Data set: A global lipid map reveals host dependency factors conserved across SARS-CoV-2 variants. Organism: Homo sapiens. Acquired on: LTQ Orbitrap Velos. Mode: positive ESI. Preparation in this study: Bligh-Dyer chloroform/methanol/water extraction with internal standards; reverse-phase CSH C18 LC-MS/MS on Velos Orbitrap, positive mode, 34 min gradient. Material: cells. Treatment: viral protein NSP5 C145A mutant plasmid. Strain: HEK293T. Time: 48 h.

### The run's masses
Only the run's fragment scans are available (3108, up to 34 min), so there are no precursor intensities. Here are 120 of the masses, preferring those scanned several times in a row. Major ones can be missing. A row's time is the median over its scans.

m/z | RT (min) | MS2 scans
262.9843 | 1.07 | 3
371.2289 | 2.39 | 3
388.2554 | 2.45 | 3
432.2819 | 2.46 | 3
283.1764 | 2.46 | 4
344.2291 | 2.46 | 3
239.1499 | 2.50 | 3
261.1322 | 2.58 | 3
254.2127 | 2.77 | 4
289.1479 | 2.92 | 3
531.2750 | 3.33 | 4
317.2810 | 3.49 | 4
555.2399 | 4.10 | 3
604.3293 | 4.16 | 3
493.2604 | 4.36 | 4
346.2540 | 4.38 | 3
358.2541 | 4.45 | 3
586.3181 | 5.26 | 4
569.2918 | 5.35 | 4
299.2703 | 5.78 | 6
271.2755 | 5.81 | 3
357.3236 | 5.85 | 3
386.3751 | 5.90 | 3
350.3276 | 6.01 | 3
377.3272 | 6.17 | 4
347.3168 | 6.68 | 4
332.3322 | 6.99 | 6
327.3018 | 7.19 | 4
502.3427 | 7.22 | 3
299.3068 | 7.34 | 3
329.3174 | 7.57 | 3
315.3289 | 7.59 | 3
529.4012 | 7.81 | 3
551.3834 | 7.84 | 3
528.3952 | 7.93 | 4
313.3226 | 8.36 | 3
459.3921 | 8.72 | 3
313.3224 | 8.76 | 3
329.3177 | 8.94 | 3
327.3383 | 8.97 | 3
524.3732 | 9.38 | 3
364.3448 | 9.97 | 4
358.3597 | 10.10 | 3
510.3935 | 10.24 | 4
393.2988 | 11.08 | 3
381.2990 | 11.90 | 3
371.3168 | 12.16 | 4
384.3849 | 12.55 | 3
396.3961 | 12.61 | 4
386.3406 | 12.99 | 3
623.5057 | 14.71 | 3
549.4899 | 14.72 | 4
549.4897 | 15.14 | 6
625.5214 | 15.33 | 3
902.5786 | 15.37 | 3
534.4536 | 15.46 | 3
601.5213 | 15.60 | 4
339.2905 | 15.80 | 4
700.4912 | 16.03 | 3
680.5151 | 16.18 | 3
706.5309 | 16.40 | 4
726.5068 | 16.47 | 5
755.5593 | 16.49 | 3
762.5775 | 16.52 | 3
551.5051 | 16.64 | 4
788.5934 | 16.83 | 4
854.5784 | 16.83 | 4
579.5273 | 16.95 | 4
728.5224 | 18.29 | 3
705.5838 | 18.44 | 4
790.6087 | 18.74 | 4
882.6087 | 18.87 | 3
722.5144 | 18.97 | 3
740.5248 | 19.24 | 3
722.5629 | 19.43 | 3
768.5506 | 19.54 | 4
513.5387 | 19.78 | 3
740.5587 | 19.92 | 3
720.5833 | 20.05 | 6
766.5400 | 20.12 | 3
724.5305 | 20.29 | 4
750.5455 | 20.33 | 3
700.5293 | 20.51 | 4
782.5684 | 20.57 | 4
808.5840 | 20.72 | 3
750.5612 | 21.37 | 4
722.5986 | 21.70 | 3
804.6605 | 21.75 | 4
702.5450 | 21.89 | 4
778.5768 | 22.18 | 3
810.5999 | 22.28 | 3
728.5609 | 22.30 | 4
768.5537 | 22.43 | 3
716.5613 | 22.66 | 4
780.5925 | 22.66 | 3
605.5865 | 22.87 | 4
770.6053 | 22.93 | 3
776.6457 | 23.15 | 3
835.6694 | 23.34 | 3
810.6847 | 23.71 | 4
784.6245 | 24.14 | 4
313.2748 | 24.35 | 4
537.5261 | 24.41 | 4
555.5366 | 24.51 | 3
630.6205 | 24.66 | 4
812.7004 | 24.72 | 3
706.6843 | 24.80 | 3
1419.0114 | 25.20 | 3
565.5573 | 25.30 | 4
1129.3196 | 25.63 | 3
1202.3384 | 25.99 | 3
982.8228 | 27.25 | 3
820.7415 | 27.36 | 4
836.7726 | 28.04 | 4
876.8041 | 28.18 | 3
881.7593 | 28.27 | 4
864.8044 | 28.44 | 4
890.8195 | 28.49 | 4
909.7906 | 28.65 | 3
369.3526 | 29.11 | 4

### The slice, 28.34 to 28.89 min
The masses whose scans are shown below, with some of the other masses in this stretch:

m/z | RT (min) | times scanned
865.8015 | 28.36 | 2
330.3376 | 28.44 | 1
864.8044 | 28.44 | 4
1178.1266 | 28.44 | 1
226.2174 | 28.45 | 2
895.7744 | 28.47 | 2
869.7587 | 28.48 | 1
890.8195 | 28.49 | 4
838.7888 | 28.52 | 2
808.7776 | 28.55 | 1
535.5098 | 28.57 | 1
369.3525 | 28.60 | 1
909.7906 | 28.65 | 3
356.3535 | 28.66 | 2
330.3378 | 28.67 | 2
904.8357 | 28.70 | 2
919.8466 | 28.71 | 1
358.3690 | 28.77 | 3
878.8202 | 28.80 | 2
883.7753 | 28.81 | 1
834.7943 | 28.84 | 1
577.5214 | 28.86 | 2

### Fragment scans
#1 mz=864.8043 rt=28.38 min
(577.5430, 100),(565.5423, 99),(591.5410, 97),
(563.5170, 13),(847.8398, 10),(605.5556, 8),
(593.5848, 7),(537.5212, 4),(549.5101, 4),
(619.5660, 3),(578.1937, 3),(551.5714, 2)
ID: Composition C54H106NO6+; not identified further. A better scan would help confirm this.

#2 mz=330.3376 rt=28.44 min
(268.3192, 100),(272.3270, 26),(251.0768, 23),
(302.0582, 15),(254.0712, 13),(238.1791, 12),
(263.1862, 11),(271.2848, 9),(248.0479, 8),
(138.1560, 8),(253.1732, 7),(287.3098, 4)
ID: Ion formula probably C20H44NO2+.

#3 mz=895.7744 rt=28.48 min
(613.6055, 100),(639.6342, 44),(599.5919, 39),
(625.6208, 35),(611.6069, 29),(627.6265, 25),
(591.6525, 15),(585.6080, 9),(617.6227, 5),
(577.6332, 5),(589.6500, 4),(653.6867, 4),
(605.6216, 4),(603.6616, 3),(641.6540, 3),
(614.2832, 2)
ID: Composition C56H104NaO6+; not identified further. A better scan would help confirm this.

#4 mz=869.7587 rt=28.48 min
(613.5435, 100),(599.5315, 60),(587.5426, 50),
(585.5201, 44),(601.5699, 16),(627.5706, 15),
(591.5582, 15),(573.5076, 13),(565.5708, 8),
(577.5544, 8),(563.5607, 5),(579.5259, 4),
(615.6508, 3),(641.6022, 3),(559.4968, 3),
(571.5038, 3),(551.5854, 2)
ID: Ion formula probably C56H101O6+. A better scan would help confirm this.

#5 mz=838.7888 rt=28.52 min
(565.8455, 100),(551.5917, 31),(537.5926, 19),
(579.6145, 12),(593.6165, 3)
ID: Ion formula probably C52H104NO6+. A better scan would help confirm this. Some main peaks are unassigned, so the spectrum may be mixed.

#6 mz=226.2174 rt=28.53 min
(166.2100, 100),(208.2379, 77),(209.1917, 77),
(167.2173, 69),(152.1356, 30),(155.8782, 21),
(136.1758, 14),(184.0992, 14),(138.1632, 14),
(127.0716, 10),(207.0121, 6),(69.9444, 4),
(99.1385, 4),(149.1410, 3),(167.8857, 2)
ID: Ion formula probably C14H28NO+. A better scan would help confirm this. Some main peaks are unassigned, so the spectrum may be mixed.

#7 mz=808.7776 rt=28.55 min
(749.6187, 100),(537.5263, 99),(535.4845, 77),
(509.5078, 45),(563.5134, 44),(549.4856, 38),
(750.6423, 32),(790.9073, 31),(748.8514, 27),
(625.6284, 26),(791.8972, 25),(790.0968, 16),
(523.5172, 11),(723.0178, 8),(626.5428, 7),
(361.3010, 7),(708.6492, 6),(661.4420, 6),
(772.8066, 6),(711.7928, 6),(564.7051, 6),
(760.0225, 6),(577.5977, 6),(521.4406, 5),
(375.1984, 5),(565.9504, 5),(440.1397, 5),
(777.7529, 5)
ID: Ion formula probably C51H102NO5+. Some main peaks are unassigned, so the spectrum may be mixed.

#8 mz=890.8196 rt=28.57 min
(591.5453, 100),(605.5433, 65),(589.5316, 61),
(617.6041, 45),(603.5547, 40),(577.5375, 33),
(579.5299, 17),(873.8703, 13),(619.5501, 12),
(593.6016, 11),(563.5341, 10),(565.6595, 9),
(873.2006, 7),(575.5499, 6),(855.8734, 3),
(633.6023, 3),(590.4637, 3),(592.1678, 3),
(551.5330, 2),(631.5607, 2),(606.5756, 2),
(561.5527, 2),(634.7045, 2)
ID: Ion formula probably C56H108NO6+.

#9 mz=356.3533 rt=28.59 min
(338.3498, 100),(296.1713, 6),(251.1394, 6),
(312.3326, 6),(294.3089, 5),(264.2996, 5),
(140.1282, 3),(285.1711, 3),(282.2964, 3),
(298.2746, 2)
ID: Ion formula probably C22H46NO2+. Some main peaks are unassigned, so the spectrum may be mixed.

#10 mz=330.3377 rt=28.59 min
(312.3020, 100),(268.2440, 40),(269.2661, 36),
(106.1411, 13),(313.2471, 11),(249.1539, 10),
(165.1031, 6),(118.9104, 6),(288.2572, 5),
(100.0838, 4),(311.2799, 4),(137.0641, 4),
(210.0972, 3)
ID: Ion formula probably C20H44NO2+.

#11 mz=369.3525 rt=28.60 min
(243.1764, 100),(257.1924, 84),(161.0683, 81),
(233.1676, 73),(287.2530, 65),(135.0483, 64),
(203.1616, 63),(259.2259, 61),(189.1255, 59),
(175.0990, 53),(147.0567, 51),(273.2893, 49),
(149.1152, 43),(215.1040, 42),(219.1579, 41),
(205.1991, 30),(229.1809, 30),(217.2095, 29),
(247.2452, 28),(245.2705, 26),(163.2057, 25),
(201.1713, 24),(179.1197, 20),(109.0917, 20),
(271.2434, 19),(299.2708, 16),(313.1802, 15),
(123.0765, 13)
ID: Ion formula probably C27H45+. A better scan would help confirm this. Some main peaks are unassigned, so the spectrum may be mixed.

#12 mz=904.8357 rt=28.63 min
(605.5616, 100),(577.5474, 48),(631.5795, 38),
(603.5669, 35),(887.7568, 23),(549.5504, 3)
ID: Ion formula probably C57H110NO6+.

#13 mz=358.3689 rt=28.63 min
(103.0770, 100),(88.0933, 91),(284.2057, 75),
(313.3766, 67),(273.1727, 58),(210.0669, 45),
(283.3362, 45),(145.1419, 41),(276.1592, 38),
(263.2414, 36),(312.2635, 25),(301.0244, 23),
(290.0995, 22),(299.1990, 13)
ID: Composition C22H48NO2+; not identified further. Some main peaks are unassigned, so the spectrum may be mixed.

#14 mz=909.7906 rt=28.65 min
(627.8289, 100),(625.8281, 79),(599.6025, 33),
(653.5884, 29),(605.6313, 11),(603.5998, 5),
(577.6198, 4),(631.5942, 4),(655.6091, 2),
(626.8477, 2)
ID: Composition C57H106NaO6+; not identified further. A better scan would help confirm this. Some main peaks are unassigned, so the spectrum may be mixed.

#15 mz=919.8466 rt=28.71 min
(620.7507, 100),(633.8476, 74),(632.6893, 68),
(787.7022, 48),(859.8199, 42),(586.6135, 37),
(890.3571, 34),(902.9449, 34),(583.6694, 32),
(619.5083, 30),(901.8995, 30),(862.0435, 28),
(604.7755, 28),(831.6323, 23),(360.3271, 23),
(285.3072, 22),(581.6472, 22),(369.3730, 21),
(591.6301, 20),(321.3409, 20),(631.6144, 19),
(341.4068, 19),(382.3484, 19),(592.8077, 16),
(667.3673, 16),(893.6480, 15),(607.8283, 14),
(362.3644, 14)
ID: Ion formula probably C57H111N2O6+. This ion alone may not settle the call.

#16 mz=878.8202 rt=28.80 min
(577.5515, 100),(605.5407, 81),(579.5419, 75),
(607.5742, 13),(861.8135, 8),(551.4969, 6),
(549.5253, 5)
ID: Ion formula probably C55H108NO6+. A better scan would help confirm this.

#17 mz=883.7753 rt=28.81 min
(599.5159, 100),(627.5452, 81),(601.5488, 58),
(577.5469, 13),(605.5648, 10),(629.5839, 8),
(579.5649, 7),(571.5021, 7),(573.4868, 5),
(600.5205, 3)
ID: Composition C55H104NaO6+; not identified further. A better scan would help confirm this. Some main peaks are unassigned, so the spectrum may be mixed.

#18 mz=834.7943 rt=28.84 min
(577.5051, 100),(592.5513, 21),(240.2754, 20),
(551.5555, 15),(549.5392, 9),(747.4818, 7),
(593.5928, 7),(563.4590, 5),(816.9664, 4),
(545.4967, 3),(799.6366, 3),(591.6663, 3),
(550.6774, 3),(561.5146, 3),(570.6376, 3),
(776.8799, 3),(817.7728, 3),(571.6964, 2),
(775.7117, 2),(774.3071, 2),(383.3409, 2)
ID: Ion formula probably C53H104NO5+. A better scan would help confirm this.

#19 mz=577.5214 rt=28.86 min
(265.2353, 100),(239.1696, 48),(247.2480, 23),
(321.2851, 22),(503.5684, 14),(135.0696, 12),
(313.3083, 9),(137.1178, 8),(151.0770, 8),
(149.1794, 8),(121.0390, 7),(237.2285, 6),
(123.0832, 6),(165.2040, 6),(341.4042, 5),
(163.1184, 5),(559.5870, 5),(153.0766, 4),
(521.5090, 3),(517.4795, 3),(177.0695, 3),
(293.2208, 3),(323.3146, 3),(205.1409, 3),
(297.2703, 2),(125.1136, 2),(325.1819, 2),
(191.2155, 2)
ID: Ion formula probably C37H69O4+. A better scan would help confirm this. Some main peaks are unassigned, so the spectrum may be mixed.

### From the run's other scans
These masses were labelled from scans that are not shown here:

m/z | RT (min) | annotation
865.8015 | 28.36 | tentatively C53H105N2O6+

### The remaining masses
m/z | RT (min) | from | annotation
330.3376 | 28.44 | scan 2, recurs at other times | tentatively C20H44NO2+ (perhaps background, or a peak's tail)
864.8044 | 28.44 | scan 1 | probably C54H106NO6+
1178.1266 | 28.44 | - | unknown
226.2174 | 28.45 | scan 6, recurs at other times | tentatively C14H28NO+ (the spectrum may be mixed) (perhaps background, or a peak's tail)
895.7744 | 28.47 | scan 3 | probably C56H104NaO6+
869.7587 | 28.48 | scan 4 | tentatively C56H101O6+
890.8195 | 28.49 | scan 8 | tentatively C56H108NO6+
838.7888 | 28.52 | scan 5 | tentatively C52H104NO6+ (the spectrum may be mixed)
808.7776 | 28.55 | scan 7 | tentatively C51H102NO5+ (the spectrum may be mixed)
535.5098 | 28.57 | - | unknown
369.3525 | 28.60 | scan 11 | tentatively C27H45+ (the spectrum may be mixed)
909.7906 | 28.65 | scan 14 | probably C57H106NaO6+ (the spectrum may be mixed)
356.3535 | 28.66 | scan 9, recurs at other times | tentatively C22H46NO2+ (the spectrum may be mixed) (perhaps background, or a peak's tail)
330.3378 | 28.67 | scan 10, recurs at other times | tentatively C20H44NO2+ (perhaps background, or a peak's tail)
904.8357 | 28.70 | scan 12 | tentatively C57H110NO6+
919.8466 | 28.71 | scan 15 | tentatively C57H111N2O6+
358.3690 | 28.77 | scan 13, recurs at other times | probably C22H48NO2+ (the spectrum may be mixed) (perhaps background, or a peak's tail)
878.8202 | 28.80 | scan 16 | tentatively C55H108NO6+
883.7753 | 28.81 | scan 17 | probably C55H104NaO6+ (the spectrum may be mixed)
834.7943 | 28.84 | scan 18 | tentatively C53H104NO5+
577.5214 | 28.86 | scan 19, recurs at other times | tentatively C37H69O4+ (the spectrum may be mixed) (perhaps background, or a peak's tail)